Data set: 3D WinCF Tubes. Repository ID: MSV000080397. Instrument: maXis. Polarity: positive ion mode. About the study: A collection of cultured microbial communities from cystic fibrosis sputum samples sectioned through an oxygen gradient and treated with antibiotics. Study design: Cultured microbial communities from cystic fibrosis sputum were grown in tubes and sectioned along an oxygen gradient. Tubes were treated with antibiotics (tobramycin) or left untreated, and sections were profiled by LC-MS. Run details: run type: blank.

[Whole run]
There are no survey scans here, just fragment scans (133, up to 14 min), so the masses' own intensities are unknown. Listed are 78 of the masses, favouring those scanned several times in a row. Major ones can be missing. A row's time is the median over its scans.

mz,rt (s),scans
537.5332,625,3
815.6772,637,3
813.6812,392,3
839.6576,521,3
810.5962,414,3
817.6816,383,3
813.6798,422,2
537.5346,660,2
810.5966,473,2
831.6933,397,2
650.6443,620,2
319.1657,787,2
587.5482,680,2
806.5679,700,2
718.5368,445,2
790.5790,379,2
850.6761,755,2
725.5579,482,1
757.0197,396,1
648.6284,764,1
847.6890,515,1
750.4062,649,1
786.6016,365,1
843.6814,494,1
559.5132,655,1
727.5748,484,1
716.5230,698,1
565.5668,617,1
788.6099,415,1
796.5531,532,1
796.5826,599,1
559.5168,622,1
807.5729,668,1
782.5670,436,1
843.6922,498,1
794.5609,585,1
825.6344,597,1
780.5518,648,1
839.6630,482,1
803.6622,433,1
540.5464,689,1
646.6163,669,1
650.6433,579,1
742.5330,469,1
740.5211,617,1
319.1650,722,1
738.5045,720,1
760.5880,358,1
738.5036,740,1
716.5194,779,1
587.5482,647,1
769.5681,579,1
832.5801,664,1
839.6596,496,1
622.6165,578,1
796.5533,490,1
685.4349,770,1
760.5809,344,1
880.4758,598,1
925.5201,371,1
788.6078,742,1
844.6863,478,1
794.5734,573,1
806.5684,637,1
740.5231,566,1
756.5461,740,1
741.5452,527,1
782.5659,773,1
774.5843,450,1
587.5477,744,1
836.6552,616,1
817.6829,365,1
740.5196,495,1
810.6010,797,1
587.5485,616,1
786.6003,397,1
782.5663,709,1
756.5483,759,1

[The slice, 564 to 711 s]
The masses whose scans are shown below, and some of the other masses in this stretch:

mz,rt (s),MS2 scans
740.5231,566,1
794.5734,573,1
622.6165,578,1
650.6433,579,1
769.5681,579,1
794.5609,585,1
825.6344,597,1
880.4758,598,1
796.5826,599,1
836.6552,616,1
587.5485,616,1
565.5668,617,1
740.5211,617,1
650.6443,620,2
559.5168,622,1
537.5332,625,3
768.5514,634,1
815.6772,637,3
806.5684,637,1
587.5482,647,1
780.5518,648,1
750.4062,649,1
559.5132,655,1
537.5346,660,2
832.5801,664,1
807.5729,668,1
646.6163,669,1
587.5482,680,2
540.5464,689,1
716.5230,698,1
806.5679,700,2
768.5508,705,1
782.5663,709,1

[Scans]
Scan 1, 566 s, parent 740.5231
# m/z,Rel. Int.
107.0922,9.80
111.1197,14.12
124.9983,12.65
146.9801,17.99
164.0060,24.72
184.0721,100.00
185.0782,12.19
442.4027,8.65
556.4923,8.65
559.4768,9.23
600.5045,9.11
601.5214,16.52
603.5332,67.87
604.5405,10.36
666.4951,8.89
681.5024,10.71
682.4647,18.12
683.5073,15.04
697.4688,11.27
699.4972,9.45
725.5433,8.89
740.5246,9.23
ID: Ion formula probably C41H75NO8P+. Confidence 0.81.
Peak formulas, by exact mass: 740.5246 precursor; 699.4972 C39H72O8P+ loss of C2H3N; 603.5332 C39H71O4+; 601.5214 C39H69O4+; 600.5045 C35H71NO4P+; 556.4923 C33H66NO5+; 442.4027 C30H52NO+; 124.9983 C2H6O4P+

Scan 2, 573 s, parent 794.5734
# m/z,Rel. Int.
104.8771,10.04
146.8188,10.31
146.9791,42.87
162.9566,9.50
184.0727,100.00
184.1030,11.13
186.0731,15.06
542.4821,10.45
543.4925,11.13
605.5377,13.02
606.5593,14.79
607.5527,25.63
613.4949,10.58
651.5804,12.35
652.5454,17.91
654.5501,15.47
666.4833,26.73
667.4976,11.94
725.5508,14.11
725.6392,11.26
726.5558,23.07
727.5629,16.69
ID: Ion formula probably C45H81NO8P+. Confidence 0.83. Likely class: Glycerophospholipids. A better scan would help confirm this.
Peak formulas, by exact mass: 727.5629 C42H80O7P+ loss of C3HNO; 725.5508 C42H78O7P+ loss of C3H3NO; 666.4833 C38H69NO6P+

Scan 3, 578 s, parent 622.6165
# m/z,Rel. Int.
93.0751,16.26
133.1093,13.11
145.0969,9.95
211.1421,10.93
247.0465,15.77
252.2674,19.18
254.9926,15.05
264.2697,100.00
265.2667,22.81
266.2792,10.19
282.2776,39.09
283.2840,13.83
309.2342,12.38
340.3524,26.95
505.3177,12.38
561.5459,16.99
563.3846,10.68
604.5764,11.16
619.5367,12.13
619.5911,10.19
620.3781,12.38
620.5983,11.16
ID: Lipid: Cer 18:1;O2/22:0 (C40H79NO3, [M+H]+).
Peak formulas, by exact mass: 282.2776 C18H36NO+; 264.2697 C18H34N+; 252.2674 C17H34N+

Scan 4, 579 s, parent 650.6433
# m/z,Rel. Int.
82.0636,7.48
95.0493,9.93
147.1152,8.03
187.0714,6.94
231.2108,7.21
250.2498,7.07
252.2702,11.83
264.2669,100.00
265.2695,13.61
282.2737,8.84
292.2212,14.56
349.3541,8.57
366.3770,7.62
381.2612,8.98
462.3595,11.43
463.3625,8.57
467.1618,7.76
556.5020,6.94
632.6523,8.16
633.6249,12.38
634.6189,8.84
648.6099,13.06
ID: Likely the lipid Cer 42:1;O2 (C42H83NO3, [M+H]+). Confidence 0.74.
Peak formulas, by exact mass: 264.2669 C18H34N+; 231.2108 C17H27+; 147.1152 C11H15+; 95.0493 C6H7O+; 82.0636 C5H8N+

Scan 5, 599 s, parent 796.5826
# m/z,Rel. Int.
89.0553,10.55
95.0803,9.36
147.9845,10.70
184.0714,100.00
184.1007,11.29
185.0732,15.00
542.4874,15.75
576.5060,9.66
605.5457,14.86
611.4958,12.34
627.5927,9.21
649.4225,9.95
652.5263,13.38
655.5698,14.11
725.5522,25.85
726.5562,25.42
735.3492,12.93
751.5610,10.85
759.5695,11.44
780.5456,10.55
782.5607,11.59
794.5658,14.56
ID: Ion formula probably C45H83NO8P+. Confidence 0.74. Likely class: Glycerophospholipids.
Peak formulas, by exact mass: 782.5607 C44H81NO8P+ loss of CH2; 780.5456 C44H79NO8P+ loss of CH4; 751.5610 C44H80O7P+ loss of CH3NO; 605.5457 C39H73O4+; 576.5060 C33H71NO4P+

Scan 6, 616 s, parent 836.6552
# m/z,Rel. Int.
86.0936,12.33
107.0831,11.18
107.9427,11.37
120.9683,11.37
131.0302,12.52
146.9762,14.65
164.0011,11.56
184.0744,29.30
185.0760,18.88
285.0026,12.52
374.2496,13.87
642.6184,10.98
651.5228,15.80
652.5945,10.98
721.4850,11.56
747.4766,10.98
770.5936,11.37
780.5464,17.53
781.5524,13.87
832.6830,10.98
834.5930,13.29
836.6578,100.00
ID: Ion formula probably C49H91NO7P+.

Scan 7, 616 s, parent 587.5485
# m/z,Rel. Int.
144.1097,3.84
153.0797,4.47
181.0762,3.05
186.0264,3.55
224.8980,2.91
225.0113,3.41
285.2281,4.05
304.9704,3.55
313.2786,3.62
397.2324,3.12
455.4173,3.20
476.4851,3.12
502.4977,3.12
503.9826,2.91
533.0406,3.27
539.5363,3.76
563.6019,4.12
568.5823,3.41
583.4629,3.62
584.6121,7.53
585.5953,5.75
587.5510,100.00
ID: The ion is C36H72N2NaO2+. This ion alone may not settle the call.

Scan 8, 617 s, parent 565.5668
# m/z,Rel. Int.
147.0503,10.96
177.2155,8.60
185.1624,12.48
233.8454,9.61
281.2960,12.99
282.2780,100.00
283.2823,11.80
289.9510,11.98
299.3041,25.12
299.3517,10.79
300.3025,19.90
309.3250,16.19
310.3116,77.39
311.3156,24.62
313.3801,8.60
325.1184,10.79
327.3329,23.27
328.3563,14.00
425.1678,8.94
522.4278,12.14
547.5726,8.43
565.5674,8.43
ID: [M+H]+ of C36H72N2O2; probably N-[2-(hexadecanoylamino)ethyl]octadecanamide, CCCCCCCCCCCCCCCCCC(=O)NCCNC(=O)CCCCCCCCCCCCCCC or a near isomer. Confidence 0.73. Likely class: Fatty Acyls.
Peak formulas, by exact mass: 565.5674 precursor; 328.3563 C21H46NO+; 310.3116 C20H40NO+; 309.3250 C20H41N2+; 299.3041 C18H39N2O+; 282.2780 C18H36NO+; 281.2960 C18H37N2+

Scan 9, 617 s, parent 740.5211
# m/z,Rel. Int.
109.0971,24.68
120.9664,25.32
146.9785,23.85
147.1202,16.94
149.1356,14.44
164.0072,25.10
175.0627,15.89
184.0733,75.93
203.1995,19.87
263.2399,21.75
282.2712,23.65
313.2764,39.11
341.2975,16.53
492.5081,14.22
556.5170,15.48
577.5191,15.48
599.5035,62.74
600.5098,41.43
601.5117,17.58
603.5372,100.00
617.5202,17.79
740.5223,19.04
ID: Ion formula probably C41H75NO8P+. Confidence 0.81. Likely class: Glycerophospholipids.
Peak formulas, by exact mass: 740.5223 precursor; 603.5372 C39H71O4+; 600.5098 C35H71NO4P+; 599.5035 C39H67O4+; 577.5191 C37H69O4+; 492.5081 C33H66NO+; 203.1995 C12H27O2+

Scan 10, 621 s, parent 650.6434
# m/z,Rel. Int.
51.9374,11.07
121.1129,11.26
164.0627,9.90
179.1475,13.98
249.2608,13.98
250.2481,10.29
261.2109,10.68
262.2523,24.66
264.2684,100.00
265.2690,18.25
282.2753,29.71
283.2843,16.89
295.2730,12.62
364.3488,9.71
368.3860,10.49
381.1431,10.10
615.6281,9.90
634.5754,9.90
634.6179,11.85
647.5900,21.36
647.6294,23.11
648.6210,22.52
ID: Lipid: Cer 18:1;O2/24:0 (C42H83NO3, [M+H]+).
Peak formulas, by exact mass: 368.3860 C24H50NO+; 264.2684 C18H34N+; 262.2523 C18H32N+

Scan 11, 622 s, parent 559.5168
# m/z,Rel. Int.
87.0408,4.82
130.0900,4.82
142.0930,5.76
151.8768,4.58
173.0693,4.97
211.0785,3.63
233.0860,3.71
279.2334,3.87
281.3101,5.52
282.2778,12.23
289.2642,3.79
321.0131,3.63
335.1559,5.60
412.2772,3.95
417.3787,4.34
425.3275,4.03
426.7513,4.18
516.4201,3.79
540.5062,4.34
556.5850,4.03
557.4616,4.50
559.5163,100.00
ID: The ion is C34H68N2NaO2+. This ion alone may not settle the call.

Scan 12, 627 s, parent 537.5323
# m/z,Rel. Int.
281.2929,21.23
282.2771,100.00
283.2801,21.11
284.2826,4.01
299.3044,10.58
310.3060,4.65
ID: Tentatively N-[2-(hexadecanoylamino)ethyl]hexadecanamide, CCCCCCCCCCCCCCCC(=O)NCCNC(=O)CCCCCCCCCCCCCCC or a related isomer (C34H68N2O2, [M+H]+). Confidence 0.65. Likely class: Fatty Acyls.
Peak formulas, by exact mass: 299.3044 C18H39N2O+; 282.2771 C18H36NO+; 281.2929 C18H37N2+

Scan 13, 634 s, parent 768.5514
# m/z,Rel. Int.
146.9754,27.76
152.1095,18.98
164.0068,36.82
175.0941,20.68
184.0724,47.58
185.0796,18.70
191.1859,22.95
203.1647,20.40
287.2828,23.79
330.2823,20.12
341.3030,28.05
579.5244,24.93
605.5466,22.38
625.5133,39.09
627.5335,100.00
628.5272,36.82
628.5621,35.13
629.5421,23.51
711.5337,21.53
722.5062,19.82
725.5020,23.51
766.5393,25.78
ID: Ion formula probably C43H79NO8P+. A better scan would help confirm this. Confidence 0.76.
Peak formulas, by exact mass: 722.5062 C41H73NO7P+ loss of C2H6O; 711.5337 C41H76O7P+ loss of C2H3NO; 628.5621 C41H74NO3+; 628.5272 C40H70NO4+; 627.5335 C41H71O4+; 605.5466 C39H73O4+; 341.3030 C21H41O3+; 203.1647 C11H23O3+; 185.0796 C9H13O4+

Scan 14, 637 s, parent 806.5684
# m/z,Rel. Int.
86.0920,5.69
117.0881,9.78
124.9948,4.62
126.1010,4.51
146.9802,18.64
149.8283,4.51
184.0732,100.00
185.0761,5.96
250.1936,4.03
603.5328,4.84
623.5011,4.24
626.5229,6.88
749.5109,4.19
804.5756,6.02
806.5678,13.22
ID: Likely the lipid PC 38:6 (C46H80NO8P, [M+H]+). Confidence 0.74.
Peak formulas, by exact mass: 806.5678 precursor; 749.5109 C43H74O8P+ loss of C3H7N; 603.5328 C39H71O4+

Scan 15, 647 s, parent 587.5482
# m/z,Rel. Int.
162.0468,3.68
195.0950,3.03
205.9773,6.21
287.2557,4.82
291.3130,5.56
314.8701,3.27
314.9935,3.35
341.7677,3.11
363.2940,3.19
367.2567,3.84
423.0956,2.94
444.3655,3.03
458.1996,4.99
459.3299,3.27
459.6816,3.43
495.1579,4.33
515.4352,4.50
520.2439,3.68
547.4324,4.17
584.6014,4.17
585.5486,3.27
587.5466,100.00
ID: Ion formula probably C36H72N2NaO2+. This ion alone may not settle the call.

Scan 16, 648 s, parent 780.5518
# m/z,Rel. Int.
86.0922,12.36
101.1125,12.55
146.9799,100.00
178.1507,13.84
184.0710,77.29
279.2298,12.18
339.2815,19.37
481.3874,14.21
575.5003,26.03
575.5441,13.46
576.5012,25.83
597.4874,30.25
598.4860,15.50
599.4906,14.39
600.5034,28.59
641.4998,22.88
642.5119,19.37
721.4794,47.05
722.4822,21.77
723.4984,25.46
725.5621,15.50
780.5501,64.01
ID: Ion formula probably C42H80NNaO8P+. Confidence 0.90. Likely class: Glycerophospholipids.
Peak formulas, by exact mass: 780.5501 precursor; 721.4794 C39H71NaO8P+ loss of C3H9N; 600.5034 C33H72NNaO4P+

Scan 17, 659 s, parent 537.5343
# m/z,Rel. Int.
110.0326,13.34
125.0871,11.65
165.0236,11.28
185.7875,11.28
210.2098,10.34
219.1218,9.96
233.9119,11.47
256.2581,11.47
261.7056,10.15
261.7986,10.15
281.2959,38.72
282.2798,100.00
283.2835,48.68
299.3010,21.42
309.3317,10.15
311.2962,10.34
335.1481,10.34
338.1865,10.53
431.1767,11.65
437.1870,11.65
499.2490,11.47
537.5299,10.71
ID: Ion formula probably C34H69N2O2+. Confidence 0.54.
Structure candidates for C34H68N2O2 [M+H]+, most likely first: 0.29 N-[2-(hexadecanoylamino)ethyl]hexadecanamide, CCCCCCCCCCCCCCCC(=O)NCCNC(=O)CCCCCCCCCCCCCCC; 0.03 2-hexyl-N-[2-(2-hexyldecanoylamino)ethyl]decanamide, CCCCCCCCC(CCCCCC)C(=O)NCCNC(=O)C(CCCCCC)CCCCCCCC; 0.68 none of these
Peak formulas, by exact mass: 537.5299 precursor; 282.2798 C18H36NO+; 281.2959 C18H37N2+

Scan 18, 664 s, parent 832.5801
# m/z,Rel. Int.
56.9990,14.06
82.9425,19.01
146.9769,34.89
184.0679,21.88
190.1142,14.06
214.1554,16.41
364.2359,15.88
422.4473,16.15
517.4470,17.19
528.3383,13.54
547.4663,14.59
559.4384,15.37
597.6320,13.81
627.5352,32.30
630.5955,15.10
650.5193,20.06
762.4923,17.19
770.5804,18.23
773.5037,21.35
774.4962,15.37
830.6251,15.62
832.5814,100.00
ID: Ion formula probably C46H84NNaO8P+. This ion alone may not settle the call. Confidence 0.67.
Peak formulas, by exact mass: 832.5814 precursor; 774.4962 C42H74NNaO8P+ loss of C4H10; 773.5037 C43H75NaO8P+ loss of C3H9N; 770.5804 C45H82NNaO5P+ loss of CH2O3; 559.4384 C35H59O5+; 528.3383 C26H52NNaO6P+; 214.1554 C13H21NNa+

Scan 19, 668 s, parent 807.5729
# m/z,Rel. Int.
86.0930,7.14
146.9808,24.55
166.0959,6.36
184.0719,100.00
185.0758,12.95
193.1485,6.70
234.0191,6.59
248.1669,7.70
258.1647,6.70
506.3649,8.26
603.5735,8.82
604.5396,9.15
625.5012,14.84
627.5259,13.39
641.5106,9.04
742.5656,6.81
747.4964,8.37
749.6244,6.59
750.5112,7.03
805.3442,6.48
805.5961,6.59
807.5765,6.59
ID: A weak lead: PC 38:6, C46H80NO8P, [M+H]+. The selected precursor is its M+1 isotope peak. Confidence 0.62.

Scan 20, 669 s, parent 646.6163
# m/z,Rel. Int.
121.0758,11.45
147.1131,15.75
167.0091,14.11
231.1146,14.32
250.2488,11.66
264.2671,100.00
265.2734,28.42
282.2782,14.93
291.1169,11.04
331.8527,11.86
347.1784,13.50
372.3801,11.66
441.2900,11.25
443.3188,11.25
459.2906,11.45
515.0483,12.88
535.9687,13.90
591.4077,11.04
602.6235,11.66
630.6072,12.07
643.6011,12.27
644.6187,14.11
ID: Cer 18:1;O2/24:2, C42H79NO3, [M+H]+; ceramide by its class-specific fragments.
Peak formulas, by exact mass: 602.6235 C41H80NO+ loss of CO2; 372.3801 C23H50NO2+; 282.2782 C18H36NO+; 264.2671 C18H34N+

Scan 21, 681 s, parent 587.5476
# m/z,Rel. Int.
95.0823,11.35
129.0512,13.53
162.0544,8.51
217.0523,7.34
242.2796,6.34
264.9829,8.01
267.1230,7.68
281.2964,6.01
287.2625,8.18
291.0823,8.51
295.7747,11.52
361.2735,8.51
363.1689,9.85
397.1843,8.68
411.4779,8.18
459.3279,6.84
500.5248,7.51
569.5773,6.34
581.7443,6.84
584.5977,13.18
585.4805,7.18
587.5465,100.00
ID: Ion formula probably C36H72N2NaO2+. This ion alone may not settle the call.

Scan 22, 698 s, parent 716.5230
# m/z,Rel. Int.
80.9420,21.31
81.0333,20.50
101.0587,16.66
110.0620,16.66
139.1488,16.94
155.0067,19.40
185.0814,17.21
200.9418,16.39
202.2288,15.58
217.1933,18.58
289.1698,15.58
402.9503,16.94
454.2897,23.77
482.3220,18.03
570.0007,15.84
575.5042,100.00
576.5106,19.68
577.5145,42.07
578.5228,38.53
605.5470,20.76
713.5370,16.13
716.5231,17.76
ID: Ion formula probably C39H75NO8P+. Confidence 0.74. Likely class: Glycerophospholipids.
Peak formulas, by exact mass: 716.5231 precursor; 577.5145 C37H69O4+; 576.5106 C33H71NO4P+; 575.5042 C37H67O4+; 482.3220 C23H49NO7P+; 454.2897 C21H45NO7P+; 217.1933 C16H25+; 185.0814 C9H13O4+; 139.1488 C10H19+; 101.0587 C5H9O2+; 81.0333 C5H5O+

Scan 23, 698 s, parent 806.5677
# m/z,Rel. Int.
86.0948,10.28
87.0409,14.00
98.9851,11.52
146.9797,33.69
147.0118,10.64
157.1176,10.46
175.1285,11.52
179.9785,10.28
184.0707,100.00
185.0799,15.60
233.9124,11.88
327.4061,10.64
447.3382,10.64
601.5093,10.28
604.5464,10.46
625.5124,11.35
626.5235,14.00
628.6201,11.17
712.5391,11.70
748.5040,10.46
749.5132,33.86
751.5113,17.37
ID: Ion formula probably C46H81NO8P+.

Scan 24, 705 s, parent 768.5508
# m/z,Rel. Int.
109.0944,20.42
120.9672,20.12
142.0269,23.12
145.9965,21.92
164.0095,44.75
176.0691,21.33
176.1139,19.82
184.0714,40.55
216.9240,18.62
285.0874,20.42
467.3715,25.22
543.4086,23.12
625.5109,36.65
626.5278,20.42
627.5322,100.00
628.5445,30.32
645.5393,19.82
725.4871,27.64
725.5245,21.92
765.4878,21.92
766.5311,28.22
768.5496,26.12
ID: Ion formula probably C43H79NO8P+. Confidence 0.74. Likely class: Glycerophospholipids.
Peak formulas, by exact mass: 768.5496 precursor; 627.5322 C41H71O4+; 467.3715 C28H51O5+; 285.0874 C13H18O5P+; 176.0691 C10H10NO2+; 164.0095 C4H7NO4P+; 120.9672 C2H2O4P+

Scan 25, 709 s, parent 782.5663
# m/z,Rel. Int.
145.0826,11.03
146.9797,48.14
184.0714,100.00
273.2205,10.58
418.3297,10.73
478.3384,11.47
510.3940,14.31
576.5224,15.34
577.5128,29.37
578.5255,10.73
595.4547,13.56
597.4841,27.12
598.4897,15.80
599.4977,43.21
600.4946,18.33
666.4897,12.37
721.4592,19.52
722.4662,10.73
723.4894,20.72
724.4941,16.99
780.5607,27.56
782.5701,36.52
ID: Ion formula probably C42H82NNaO8P+. Confidence 0.74. Likely class: Glycerophospholipids.
Peak formulas, by exact mass: 782.5701 precursor; 723.4894 C39H73NaO8P+ loss of C3H9N; 600.4946 C36H67NNaO4+; 273.2205 C19H29O+

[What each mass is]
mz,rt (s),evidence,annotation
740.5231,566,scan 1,tentatively C41H75NO8P+
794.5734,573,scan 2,tentatively C45H81NO8P+
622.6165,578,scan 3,"Cer 18:1;O2/22:0, C40H79NO3 [M+H]+"
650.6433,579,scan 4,"likely Cer 42:1;O2, C42H83NO3 [M+H]+"
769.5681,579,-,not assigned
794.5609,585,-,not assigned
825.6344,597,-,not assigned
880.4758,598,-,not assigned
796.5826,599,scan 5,tentatively C45H83NO8P+
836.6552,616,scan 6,tentatively C49H91NO7P+
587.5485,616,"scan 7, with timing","probably [M+Na]+ of the molecule that gives 565.5668 (likely N-[2-(hexadecanoylamino)ethyl]octadecanamide or an isomer), usually a lab contaminant"
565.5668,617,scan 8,"likely N-[2-(hexadecanoylamino)ethyl]octadecanamide or an isomer, C36H72N2O2 [M+H]+, usually a lab contaminant"
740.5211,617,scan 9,tentatively C41H75NO8P+
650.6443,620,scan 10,"Cer 18:1;O2/24:0, C42H83NO3 [M+H]+"
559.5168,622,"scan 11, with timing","probably [M+Na]+ of the molecule that gives 537.5332 (tentatively N-[2-(hexadecanoylamino)ethyl]hexadecanamide or an isomer), usually a lab contaminant"
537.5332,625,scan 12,"tentatively N-[2-(hexadecanoylamino)ethyl]hexadecanamide or an isomer, C34H68N2O2 [M+H]+, usually a lab contaminant"
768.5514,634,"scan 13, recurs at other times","tentatively C43H79NO8P+ (perhaps background, or a peak's tail)"
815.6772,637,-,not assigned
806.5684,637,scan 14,"likely PC 38:6, C46H80NO8P [M+H]+"
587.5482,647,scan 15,tentatively C36H72N2NaO2+
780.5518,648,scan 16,tentatively C42H80NNaO8P+
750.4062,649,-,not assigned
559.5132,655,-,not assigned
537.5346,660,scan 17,tentatively C34H69N2O2+
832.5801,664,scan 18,tentatively C46H84NNaO8P+
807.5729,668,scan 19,perhaps an isotope peak of C46H81NO8P+
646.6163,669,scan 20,"Cer 18:1;O2/24:2, C42H79NO3 [M+H]+"
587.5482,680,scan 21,tentatively C36H72N2NaO2+
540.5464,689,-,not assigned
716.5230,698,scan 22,tentatively C39H75NO8P+
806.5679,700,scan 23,tentatively C46H81NO8P+
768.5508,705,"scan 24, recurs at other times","tentatively C43H79NO8P+ (perhaps background, or a peak's tail)"
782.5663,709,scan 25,tentatively C42H82NNaO8P+

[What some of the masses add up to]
- At 617 s, 2 masses probably come from one molecule, likely N-[2-(hexadecanoylamino)ethyl]octadecanamide or an isomer (C36H72N2O2), usually a lab contaminant: 565.5668 [M+H]+ and 587.5485 [M+Na]+.
- At 625 s, 2 masses probably come from one molecule, tentatively N-[2-(hexadecanoylamino)ethyl]hexadecanamide or an isomer (C34H68N2O2), usually a lab contaminant: 537.5332 [M+H]+ and 559.5168 [M+Na]+.